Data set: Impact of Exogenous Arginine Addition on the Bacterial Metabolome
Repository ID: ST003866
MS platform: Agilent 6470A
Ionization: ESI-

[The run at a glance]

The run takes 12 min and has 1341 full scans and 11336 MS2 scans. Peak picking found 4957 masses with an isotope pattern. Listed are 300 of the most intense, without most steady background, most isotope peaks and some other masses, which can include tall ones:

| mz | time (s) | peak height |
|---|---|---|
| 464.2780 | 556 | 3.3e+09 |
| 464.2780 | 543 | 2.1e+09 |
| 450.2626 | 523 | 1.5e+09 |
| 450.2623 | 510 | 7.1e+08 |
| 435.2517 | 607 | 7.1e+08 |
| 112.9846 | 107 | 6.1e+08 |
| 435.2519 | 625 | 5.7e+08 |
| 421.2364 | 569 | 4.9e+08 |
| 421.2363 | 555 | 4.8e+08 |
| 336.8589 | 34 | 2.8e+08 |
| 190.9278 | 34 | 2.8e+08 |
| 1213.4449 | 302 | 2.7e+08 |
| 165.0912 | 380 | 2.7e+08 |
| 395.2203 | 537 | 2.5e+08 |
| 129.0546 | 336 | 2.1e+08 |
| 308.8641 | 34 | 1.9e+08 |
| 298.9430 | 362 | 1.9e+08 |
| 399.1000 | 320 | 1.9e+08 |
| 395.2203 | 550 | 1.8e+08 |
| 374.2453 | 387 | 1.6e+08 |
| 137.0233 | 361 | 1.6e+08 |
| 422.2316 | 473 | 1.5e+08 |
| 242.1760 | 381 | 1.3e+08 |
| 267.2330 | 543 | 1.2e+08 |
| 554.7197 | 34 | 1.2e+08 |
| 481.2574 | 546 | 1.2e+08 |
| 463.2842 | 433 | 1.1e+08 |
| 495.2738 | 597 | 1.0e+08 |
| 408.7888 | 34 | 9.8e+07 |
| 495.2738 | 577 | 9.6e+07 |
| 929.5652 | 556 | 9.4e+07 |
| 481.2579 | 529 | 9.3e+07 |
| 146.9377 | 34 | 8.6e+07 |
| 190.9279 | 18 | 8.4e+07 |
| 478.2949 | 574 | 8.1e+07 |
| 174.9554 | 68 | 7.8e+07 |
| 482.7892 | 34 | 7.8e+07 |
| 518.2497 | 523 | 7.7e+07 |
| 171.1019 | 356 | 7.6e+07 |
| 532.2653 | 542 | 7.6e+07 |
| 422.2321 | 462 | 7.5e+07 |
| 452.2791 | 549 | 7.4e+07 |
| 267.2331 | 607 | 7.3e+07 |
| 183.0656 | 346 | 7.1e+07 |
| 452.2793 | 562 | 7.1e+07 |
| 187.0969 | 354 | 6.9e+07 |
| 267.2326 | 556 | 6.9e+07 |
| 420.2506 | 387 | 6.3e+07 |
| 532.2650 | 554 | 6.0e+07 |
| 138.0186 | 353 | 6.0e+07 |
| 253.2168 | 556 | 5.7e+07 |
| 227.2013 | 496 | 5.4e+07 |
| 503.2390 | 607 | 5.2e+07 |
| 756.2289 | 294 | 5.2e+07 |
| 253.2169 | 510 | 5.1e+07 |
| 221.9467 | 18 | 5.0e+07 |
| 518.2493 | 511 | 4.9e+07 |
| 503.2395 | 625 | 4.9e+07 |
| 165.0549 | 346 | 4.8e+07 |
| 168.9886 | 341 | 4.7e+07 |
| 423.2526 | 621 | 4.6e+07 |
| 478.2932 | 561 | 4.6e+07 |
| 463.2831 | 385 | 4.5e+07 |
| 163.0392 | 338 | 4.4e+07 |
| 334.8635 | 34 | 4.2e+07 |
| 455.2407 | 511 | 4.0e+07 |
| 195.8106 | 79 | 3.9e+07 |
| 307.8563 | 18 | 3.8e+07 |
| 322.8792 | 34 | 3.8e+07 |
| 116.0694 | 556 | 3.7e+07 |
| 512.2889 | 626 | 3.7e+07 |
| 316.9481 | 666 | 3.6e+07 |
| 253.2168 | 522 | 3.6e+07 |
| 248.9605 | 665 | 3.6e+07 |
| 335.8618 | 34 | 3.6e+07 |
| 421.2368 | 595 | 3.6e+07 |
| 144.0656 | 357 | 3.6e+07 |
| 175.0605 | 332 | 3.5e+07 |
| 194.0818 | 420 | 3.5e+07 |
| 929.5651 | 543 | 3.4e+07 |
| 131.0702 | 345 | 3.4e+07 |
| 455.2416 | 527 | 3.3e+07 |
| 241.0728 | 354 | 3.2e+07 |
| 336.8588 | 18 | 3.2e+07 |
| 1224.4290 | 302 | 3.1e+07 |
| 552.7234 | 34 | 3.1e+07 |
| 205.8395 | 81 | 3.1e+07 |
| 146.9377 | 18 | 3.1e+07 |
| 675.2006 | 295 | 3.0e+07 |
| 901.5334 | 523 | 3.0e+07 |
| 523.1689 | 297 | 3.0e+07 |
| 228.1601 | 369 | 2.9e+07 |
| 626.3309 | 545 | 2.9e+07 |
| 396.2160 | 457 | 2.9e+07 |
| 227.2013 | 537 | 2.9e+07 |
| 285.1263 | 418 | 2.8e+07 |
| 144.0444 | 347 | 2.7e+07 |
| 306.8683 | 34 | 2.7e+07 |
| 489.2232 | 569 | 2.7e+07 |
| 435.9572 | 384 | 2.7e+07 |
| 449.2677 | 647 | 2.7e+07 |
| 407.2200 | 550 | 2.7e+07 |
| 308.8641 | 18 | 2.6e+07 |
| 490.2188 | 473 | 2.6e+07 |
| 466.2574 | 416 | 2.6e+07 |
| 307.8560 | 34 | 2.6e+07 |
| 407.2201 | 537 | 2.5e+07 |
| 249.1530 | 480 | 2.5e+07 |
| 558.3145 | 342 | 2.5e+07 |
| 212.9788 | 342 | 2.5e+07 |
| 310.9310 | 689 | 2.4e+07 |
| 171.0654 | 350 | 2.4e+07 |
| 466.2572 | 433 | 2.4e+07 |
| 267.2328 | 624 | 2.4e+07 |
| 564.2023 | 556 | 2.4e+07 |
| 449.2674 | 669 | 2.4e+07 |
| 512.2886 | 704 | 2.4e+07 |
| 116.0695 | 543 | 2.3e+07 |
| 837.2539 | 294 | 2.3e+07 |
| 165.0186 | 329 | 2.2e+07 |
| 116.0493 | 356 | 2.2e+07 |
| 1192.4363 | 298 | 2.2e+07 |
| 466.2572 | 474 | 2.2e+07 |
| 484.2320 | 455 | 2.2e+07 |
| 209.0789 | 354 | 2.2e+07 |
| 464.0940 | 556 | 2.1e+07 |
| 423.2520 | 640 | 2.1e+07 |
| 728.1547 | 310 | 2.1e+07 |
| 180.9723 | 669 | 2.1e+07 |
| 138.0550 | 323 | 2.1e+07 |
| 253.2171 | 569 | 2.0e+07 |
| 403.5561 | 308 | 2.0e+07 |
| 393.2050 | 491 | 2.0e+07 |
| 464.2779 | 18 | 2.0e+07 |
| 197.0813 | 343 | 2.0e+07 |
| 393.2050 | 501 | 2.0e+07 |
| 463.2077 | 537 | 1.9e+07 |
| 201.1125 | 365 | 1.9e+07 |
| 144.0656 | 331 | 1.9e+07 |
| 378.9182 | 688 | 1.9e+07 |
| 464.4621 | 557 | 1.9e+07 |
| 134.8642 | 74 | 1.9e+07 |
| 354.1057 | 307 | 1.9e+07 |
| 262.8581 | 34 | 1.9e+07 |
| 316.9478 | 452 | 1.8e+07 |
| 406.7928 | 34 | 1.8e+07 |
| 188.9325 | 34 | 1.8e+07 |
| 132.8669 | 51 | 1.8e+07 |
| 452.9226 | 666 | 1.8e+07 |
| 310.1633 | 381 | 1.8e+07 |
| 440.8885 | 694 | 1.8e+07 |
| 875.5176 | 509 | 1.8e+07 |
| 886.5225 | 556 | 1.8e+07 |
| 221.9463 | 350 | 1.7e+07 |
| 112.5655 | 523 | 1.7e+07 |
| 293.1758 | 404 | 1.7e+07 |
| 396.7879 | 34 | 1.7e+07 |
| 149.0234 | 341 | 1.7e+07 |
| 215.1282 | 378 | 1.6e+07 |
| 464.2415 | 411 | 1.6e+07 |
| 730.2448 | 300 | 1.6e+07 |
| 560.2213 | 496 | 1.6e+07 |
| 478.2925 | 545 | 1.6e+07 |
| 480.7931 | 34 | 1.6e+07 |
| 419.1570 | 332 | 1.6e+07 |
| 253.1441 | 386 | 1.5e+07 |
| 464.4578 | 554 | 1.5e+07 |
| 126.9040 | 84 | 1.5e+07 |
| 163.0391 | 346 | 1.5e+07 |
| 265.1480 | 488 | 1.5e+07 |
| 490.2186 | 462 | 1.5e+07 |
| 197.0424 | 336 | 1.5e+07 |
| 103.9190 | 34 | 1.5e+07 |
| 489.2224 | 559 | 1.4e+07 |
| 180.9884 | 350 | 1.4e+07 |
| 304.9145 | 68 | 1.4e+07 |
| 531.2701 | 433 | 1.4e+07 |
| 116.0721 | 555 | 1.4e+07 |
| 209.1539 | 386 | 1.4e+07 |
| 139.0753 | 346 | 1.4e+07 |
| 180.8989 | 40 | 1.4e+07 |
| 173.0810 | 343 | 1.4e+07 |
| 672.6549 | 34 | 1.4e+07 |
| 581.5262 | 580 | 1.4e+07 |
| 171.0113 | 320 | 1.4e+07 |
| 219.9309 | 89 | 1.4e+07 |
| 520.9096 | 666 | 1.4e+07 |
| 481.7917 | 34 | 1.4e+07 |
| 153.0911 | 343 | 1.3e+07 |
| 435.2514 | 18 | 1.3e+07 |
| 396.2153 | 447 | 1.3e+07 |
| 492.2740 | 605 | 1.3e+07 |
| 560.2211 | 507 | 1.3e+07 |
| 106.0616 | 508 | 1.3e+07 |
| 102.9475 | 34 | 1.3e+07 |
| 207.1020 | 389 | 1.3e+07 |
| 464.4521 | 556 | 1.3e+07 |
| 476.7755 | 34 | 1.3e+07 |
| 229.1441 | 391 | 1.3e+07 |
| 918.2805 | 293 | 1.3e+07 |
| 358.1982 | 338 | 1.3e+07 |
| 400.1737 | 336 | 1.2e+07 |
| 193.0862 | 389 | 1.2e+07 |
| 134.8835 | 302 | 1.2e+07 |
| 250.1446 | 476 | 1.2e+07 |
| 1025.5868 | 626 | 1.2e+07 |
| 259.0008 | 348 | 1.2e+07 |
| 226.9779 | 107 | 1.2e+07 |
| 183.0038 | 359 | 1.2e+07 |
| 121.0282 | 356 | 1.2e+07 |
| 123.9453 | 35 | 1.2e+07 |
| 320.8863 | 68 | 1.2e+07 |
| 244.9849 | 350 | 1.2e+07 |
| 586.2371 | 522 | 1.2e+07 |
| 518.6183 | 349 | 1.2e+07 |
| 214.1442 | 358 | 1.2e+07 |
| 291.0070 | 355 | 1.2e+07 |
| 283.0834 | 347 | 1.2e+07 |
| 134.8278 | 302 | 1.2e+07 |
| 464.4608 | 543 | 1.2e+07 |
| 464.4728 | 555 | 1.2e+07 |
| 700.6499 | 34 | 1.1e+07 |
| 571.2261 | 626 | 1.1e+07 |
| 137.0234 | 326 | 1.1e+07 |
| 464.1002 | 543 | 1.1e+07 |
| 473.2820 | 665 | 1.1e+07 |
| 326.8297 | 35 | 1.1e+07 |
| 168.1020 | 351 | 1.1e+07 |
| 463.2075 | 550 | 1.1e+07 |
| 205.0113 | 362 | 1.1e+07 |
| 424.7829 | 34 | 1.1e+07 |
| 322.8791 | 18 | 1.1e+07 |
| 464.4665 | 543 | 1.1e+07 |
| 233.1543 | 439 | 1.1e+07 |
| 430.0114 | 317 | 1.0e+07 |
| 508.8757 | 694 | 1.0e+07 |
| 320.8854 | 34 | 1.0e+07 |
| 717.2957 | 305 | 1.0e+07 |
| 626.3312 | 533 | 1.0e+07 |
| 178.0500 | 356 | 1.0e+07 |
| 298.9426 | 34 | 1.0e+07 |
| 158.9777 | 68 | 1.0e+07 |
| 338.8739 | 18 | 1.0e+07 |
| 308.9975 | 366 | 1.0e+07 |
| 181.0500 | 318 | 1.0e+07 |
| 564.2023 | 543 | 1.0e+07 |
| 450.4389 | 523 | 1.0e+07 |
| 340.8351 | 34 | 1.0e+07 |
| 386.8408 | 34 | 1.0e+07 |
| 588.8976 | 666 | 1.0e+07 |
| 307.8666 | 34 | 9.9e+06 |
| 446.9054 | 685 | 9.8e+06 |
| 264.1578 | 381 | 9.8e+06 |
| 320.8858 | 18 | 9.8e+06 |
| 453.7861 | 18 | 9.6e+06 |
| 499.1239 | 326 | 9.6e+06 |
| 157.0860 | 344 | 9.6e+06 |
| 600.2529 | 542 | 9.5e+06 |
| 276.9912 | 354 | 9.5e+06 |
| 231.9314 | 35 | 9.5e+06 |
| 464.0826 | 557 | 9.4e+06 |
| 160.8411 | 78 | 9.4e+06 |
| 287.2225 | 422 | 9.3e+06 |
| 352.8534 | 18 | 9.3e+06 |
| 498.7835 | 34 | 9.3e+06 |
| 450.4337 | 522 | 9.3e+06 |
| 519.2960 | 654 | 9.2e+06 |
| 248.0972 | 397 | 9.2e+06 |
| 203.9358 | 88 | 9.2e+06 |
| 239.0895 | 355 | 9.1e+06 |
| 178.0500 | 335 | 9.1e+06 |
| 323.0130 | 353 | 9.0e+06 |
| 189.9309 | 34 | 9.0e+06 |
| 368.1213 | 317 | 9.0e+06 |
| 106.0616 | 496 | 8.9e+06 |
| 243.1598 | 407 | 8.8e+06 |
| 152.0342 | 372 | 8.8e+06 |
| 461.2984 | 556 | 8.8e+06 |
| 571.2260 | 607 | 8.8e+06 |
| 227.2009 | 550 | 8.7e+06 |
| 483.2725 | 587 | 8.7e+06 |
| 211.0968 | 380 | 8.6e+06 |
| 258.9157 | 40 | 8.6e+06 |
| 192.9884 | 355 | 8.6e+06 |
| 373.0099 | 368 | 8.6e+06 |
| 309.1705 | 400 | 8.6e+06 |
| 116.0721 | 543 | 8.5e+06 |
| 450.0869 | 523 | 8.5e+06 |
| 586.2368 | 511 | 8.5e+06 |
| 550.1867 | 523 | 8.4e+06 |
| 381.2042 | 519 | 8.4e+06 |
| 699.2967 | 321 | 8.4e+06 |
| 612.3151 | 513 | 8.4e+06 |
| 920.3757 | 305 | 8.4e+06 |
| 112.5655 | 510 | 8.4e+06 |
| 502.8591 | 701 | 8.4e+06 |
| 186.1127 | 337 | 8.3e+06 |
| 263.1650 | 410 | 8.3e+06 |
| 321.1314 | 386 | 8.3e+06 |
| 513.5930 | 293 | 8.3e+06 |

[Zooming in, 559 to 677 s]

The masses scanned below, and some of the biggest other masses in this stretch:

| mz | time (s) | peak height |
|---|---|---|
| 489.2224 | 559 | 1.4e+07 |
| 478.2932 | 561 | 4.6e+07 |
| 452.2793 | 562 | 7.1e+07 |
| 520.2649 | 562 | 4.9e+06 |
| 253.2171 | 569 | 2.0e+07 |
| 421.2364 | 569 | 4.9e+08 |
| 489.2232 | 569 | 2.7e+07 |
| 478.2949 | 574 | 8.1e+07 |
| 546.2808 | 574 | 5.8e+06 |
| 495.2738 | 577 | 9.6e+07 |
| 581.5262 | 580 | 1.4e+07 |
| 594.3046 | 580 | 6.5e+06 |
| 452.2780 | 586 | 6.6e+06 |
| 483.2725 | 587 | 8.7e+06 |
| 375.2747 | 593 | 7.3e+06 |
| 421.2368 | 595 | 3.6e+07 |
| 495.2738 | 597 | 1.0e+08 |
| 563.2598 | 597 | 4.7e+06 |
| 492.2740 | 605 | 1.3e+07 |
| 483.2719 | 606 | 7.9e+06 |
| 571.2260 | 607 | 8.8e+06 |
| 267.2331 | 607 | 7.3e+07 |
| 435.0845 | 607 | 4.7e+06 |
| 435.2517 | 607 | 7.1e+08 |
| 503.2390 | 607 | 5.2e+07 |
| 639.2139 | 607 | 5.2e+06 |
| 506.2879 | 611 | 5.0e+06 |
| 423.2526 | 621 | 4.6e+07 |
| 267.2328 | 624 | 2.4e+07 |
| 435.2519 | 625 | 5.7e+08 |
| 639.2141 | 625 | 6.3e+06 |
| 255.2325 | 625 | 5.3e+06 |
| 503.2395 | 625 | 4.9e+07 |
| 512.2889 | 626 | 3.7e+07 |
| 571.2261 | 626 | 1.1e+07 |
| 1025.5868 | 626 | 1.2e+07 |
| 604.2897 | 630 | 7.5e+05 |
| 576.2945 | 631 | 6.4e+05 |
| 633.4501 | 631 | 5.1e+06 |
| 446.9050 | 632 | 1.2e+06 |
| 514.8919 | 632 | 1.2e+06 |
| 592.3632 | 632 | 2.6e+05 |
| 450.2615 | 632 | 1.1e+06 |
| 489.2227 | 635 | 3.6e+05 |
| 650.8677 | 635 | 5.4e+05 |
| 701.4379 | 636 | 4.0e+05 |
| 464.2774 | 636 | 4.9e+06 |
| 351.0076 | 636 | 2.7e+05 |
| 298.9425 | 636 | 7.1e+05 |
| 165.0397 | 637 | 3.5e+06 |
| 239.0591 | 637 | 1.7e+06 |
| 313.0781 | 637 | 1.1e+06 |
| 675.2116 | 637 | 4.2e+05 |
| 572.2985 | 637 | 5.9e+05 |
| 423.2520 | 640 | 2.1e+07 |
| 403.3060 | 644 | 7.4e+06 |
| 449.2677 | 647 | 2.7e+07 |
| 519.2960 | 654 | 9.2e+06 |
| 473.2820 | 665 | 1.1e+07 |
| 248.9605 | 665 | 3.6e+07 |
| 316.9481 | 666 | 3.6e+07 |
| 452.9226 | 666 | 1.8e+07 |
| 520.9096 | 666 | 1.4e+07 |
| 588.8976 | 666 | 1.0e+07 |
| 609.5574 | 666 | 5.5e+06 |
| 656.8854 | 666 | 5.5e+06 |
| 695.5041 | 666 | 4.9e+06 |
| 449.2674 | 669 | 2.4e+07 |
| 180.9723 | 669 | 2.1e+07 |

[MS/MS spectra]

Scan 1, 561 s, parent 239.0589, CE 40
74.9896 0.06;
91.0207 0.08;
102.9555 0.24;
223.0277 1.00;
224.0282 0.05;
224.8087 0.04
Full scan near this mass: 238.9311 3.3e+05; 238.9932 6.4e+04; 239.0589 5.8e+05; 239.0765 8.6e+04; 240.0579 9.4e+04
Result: Formula candidates: C8H15O6S-, score 0.20.

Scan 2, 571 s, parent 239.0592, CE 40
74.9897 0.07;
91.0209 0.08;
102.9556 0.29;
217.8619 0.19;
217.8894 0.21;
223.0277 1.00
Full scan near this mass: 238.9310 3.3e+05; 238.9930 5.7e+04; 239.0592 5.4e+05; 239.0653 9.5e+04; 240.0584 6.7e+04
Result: Formula candidates: C8H15O6S-, score 0.11.

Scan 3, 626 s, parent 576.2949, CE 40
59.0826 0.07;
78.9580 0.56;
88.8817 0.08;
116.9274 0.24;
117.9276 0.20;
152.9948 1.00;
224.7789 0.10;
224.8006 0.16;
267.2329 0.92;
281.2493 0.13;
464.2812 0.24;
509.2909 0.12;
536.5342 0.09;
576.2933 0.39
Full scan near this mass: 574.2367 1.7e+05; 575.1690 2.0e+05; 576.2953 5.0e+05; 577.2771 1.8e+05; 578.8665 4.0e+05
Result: Ion formula probably C27H47NO10P-.
Peaks:
576.2933 = precursor
281.2493 = C18H33O2-
267.2329 = C17H31O2-
152.9948 = C3H6O5P-
78.9580 = O3P-

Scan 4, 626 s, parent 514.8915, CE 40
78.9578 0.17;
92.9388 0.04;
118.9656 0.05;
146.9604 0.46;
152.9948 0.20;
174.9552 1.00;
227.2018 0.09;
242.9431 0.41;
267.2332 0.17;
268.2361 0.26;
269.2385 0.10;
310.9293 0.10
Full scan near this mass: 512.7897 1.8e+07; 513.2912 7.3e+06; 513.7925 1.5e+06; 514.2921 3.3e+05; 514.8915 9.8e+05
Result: Likely inorganic or metal-containing ion. A better scan would help confirm this.

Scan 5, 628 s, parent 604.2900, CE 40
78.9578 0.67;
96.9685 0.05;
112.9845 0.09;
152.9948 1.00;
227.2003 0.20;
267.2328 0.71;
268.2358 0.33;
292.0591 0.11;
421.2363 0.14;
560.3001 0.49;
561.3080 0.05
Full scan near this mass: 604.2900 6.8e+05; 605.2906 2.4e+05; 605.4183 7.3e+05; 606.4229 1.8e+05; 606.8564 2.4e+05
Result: Ion formula probably C28H47NO11P-. Class: Glycerophospholipids.
Peaks:
267.2328 = C17H31O2-
227.2003 = C14H27O2-
152.9948 = C3H6O5P-
96.9685 = H2O4P-
78.9578 = O3P-

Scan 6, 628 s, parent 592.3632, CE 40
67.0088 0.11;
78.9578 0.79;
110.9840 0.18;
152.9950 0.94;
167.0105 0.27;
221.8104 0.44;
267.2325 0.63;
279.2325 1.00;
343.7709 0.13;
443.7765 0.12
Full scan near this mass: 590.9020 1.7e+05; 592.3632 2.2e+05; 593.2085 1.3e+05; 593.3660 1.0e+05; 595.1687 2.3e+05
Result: Formula candidates: C29H55NO9P-, score 0.40.

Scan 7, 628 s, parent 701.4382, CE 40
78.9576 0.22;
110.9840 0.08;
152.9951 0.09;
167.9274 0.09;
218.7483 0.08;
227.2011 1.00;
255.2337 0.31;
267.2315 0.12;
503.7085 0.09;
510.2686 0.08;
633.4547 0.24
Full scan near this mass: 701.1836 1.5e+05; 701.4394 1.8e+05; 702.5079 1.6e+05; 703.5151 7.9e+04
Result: [M-H+HCOONa]- of C34H67O8P; a weak lead is CCCCCCCCCCCCCCCCC(=O)OC(COC(=O)CCCCCCCCCCCC)COP(=O)(O)OC or something close to it. This ion alone may not settle the call.
Peaks:
255.2337 = C16H31O2-
227.2011 = C14H27O2-
78.9576 = O3P-

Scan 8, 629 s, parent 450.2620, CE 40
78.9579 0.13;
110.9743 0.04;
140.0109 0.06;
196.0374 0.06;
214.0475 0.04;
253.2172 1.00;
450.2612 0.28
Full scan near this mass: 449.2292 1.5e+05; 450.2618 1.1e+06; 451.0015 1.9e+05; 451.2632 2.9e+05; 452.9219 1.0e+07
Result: Fragments are those of a lysophosphatidylethanolamine. Mass fits LPE 16:1, C21H42NO7P, as [M-H]-.
Peaks:
450.2612 = precursor
253.2172 = C16H29O2-
140.0109 = C2H7NO4P-
78.9579 = O3P-

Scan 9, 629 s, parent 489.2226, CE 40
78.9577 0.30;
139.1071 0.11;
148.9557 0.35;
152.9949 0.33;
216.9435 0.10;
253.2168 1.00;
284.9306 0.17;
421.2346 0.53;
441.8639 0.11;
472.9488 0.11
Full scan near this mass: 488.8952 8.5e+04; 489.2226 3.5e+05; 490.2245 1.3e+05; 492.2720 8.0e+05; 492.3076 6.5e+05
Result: Likely formula C20H39O7P ([M-H+HCOONa]-, ion C21H39NaO9P-). This ion alone may not settle the call.
Peaks:
253.2168 = C16H29O2-
78.9577 = O3P-

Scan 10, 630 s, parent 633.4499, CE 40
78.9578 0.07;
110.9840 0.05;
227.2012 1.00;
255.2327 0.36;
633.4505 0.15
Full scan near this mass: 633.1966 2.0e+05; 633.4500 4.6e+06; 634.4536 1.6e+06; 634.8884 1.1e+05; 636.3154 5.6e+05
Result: Elutes with scan 7, and the two masses fit one molecule, C34H67O8P, as [M-H+HCOONa]- there and [M-H]- here. The ion is then C34H66O8P-.
Peaks:
633.4505 = precursor
255.2327 = C16H31O2-
227.2012 = C14H27O2-
110.9840 = CH4O4P-
78.9578 = O3P-

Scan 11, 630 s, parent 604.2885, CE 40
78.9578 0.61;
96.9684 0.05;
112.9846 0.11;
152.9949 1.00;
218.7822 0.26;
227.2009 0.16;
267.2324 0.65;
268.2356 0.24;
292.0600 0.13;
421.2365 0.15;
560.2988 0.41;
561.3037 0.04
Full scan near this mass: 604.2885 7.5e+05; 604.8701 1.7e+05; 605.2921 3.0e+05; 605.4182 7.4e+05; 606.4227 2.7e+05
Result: Ion formula probably C28H47NO11P-. Class: Glycerophospholipids.
Peaks:
560.2988 = C27H47NO9P- (loss of CO2)
267.2324 = C17H31O2-
227.2009 = C14H27O2-
152.9949 = C3H6O5P-
96.9684 = H2O4P-
78.9578 = O3P-

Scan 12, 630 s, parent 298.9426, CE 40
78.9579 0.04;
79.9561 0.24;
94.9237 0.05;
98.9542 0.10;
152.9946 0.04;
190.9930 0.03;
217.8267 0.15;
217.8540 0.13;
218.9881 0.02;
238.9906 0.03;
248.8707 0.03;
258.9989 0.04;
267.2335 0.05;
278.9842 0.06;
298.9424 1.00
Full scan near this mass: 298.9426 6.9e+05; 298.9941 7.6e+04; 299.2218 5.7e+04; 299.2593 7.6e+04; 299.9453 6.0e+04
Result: Likely inorganic or metal-containing ion.

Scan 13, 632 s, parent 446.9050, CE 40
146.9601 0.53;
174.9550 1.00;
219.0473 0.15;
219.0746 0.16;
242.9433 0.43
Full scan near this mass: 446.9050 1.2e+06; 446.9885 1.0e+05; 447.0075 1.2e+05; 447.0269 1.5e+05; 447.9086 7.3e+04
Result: Likely inorganic or metal-containing ion.

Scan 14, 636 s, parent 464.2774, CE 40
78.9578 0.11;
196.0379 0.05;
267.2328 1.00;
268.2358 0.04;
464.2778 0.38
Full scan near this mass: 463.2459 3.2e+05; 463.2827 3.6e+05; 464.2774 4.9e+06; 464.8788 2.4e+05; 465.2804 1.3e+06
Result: Lipid: LPE 17:1 (C22H44NO7P, [M-H]-).
Peaks:
464.2778 = precursor
267.2328 = C17H31O2-
78.9578 = O3P-

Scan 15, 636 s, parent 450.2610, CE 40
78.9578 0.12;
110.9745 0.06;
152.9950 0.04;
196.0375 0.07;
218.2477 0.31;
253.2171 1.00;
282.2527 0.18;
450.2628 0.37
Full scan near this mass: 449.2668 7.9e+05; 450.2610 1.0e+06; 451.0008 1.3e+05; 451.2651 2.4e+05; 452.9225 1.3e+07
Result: [M-H]- of LPE 16:1, C21H42NO7P (rule-based lipid annotation). The chain is known only by its carbons and double bonds.
Peaks:
450.2628 = precursor
253.2171 = C16H29O2-
152.9950 = C3H6O5P-
78.9578 = O3P-

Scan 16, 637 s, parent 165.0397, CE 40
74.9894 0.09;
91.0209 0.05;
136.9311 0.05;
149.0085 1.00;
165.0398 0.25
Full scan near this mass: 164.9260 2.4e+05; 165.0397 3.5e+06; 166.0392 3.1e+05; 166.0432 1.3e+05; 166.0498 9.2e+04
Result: Formula candidates: C6H13OS2-, score 0.14.

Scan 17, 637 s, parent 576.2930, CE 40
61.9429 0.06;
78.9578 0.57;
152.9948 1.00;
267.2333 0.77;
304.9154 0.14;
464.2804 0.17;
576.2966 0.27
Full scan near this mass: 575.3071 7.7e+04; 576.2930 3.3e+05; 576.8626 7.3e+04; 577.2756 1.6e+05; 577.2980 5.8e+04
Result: Ion formula probably C27H47NO10P-. Class: Glycerophospholipids.
Peaks:
576.2966 = precursor
267.2333 = C17H31O2-
152.9948 = C3H6O5P-
78.9578 = O3P-

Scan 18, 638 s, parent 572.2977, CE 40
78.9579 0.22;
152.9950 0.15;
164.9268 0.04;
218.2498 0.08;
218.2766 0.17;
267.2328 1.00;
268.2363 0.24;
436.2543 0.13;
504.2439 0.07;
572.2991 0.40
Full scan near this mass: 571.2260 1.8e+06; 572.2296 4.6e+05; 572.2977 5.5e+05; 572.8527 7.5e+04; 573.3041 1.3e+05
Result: Formula candidates: C28H47NO9P-, score 0.53. Top candidate: [M-H]- of C28H48NO9P. Under C28H47NO9P-: assigned ions: 267.2328 C17H31O2-, 152.9950 C3H6O5P-, 78.9579 O3P-.

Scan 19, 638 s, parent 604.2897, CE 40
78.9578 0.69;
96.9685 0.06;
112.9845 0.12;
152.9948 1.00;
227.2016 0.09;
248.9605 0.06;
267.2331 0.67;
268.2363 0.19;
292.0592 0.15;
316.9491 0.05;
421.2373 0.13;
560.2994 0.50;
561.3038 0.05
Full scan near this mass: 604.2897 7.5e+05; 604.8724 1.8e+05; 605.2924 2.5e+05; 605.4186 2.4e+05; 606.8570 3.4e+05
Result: Ion formula probably C28H47NO11P-.
Peaks:
560.2994 = C27H47NO9P- (loss of CO2)
267.2331 = C17H31O2-
227.2016 = C14H27O2-
152.9948 = C3H6O5P-
96.9685 = H2O4P-
78.9578 = O3P-

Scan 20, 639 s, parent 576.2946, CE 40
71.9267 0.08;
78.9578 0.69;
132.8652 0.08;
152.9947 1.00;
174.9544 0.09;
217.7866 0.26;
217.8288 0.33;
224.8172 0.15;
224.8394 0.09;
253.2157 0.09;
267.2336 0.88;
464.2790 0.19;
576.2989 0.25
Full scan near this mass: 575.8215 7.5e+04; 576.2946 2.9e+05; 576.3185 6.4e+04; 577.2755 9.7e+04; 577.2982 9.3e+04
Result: Ion formula probably C27H47NO10P-.
Peaks:
267.2336 = C17H31O2-
253.2157 = C16H29O2-
152.9947 = C3H6O5P-
78.9578 = O3P-

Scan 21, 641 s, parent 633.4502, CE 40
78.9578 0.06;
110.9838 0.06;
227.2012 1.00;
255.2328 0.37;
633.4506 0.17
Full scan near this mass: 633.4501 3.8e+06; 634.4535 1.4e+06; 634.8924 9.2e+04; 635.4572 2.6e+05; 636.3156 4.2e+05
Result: This mass peaks at the same time as that of scan 7, and together they fit one molecule, C34H67O8P, as [M-H+HCOONa]- there and [M-H]- here. That would make the ion C34H66O8P-.
Peaks:
633.4506 = precursor
255.2328 = C16H31O2-
227.2012 = C14H27O2-
110.9838 = CH4O4P-
78.9578 = O3P-

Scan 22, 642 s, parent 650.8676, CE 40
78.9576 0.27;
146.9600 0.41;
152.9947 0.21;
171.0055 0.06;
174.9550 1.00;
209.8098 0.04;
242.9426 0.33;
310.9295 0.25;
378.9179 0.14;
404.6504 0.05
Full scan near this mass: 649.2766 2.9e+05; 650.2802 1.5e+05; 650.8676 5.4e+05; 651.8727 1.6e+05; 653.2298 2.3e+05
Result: Likely inorganic or metal-containing ion.

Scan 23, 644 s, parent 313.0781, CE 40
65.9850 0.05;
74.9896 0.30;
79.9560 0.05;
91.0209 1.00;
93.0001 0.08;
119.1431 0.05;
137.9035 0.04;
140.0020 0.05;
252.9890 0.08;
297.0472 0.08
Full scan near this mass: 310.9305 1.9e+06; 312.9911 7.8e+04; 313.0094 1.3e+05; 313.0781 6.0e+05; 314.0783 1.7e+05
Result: Formula candidates: C14H18ClN2O2S-, score 0.18.

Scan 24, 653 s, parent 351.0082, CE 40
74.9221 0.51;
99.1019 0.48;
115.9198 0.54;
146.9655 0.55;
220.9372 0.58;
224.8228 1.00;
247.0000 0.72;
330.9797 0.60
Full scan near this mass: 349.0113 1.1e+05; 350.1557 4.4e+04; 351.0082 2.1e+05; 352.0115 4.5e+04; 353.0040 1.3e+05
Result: Likely inorganic or metal-containing ion.

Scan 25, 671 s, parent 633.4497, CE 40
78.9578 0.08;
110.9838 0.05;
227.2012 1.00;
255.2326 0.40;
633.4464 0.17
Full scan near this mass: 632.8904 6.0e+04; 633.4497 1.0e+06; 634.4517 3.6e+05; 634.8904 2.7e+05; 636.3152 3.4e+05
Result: This mass peaks at the same time as that of scan 7, and together they fit one molecule, C34H67O8P, as [M-H+HCOONa]- there and [M-H]- here. The ion is then C34H66O8P-.
Peaks:
633.4464 = precursor
255.2326 = C16H31O2-
227.2012 = C14H27O2-
110.9838 = CH4O4P-
78.9578 = O3P-
Ranked candidates for C34H67O8P [M-H]-:
CCCCCCCCCCCCCCCC(=O)OCC(COP(=O)(O)OC)OC(=O)CCCCCCCCCCCCC, p=0.28
CCCCCCCCCCCCCCCC(=O)OC(COC(=O)CCCCCCCCCCCCC)COP(=O)(O)OC, p=0.22
not listed, p=0.50

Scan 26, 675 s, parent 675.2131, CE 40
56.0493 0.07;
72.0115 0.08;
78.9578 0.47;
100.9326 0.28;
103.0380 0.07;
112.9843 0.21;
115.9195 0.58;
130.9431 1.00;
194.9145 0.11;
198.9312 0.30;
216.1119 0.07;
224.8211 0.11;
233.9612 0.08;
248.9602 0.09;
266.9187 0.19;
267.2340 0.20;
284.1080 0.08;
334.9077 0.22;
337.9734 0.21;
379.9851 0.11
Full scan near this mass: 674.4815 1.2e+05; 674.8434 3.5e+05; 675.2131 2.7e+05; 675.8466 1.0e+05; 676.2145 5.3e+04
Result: Unknown. The spectrum may be mixed.

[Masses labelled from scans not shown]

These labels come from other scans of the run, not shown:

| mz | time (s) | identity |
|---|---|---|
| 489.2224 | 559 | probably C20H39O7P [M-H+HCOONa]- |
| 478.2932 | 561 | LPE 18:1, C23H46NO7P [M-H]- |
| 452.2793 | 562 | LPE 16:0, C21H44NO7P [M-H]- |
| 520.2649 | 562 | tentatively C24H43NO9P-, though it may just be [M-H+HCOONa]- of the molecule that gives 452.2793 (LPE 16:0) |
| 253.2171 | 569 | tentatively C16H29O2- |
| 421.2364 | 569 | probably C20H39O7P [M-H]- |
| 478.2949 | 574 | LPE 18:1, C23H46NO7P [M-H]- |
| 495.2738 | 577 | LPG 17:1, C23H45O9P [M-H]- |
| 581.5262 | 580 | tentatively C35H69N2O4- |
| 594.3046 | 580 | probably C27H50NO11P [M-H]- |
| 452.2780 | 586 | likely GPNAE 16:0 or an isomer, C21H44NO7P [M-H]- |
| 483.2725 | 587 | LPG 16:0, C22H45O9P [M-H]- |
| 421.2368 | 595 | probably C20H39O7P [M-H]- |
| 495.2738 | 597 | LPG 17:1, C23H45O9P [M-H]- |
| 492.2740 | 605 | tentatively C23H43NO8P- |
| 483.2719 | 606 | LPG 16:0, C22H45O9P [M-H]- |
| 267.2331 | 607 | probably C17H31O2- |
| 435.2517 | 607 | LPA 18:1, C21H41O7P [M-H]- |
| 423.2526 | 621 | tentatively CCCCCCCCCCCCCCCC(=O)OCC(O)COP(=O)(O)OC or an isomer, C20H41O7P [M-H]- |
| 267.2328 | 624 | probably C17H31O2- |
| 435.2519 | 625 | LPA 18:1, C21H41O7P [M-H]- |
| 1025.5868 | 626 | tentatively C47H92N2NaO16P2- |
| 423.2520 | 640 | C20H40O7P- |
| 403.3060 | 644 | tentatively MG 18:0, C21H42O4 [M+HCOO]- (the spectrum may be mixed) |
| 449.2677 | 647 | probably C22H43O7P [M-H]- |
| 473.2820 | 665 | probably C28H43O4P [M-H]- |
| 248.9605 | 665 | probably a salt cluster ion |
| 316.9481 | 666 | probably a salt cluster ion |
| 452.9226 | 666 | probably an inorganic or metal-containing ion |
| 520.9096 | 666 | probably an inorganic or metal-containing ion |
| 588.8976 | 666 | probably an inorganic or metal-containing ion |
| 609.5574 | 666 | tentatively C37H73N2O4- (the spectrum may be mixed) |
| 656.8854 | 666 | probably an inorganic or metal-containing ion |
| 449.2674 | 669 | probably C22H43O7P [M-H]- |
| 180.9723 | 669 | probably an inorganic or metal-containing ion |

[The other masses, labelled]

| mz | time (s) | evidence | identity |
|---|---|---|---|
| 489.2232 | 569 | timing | probably [M-H+HCOONa]- of the molecule that gives 421.2364 (C20H39O7P) |
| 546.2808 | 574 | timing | probably [M-H+HCOONa]- of the molecule that gives 478.2949 (LPE 18:1) |
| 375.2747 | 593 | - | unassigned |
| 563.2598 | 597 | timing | probably [M-H+HCOONa]- of the molecule that gives 495.2738 (LPG 17:1) |
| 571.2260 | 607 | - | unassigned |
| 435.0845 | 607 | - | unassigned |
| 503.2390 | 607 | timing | probably [M-H+HCOONa]- of the molecule that gives 435.2517 (LPA 18:1) |
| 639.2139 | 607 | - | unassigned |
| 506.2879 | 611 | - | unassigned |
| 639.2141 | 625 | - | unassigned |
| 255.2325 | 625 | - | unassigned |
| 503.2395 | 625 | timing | probably [M-H+HCOONa]- of the molecule that gives 435.2519 (LPA 18:1) |
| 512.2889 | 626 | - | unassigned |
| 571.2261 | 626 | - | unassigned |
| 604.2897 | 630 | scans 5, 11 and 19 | tentatively C28H47NO11P- |
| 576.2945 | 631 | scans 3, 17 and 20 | tentatively C27H47NO10P- |
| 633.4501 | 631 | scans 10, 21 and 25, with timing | probably [M-H]- of the molecule that gives 701.4379 (C34H67O8P) |
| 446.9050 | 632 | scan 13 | probably an inorganic or metal-containing ion |
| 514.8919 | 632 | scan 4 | probably an inorganic or metal-containing ion |
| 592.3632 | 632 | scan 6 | unassigned |
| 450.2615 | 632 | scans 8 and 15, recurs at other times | LPE 16:1, C21H42NO7P [M-H]- (perhaps background, or a peak's tail) |
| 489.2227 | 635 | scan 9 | probably C20H39O7P [M-H+HCOONa]- |
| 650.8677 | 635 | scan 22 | probably an inorganic or metal-containing ion |
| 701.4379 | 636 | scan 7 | tentatively CCCCCCCCCCCCCCCCC(=O)OC(COC(=O)CCCCCCCCCCCC)COP(=O)(O)OC or an isomer, C34H67O8P [M-H+HCOONa]- |
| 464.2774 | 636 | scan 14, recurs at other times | LPE 17:1, C22H44NO7P [M-H]- (perhaps background, or a peak's tail) |
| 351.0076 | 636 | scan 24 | probably an inorganic or metal-containing ion |
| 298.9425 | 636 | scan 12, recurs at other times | probably an inorganic or metal-containing ion (perhaps background, or a peak's tail) |
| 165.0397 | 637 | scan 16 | unassigned |
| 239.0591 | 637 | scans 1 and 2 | unassigned |
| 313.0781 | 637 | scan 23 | unassigned |
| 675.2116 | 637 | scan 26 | unassigned |
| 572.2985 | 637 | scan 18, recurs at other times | unassigned (perhaps background, or a peak's tail) |
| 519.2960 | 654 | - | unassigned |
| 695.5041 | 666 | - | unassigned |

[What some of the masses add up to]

- At 569 s, 2 masses probably come from one molecule, C20H39O7P: 421.2364 [M-H]- and 489.2232 [M-H+HCOONa]-.
- At 574 s, 2 masses probably come from one molecule, LPE 18:1 (C23H46NO7P): 478.2949 [M-H]- and 546.2808 [M-H+HCOONa]-.
- At 597 s, 2 masses probably come from one molecule, LPG 17:1 (C23H45O9P): 495.2738 [M-H]- and 563.2598 [M-H+HCOONa]-.
- At 607 s, 2 masses probably come from one molecule, LPA 18:1 (C21H41O7P): 435.2517 [M-H]- and 503.2390 [M-H+HCOONa]-.
- At 625 s, 2 masses probably come from one molecule, LPA 18:1 (C21H41O7P): 435.2519 [M-H]- and 503.2395 [M-H+HCOONa]-.
- At 636 s, 2 masses probably come from one molecule, tentatively CCCCCCCCCCCCCCCCC(=O)OC(COC(=O)CCCCCCCCCCCC)COP(=O)(O)OC or an isomer (C34H67O8P): 701.4379 [M-H+HCOONa]- and 633.4501 [M-H]-.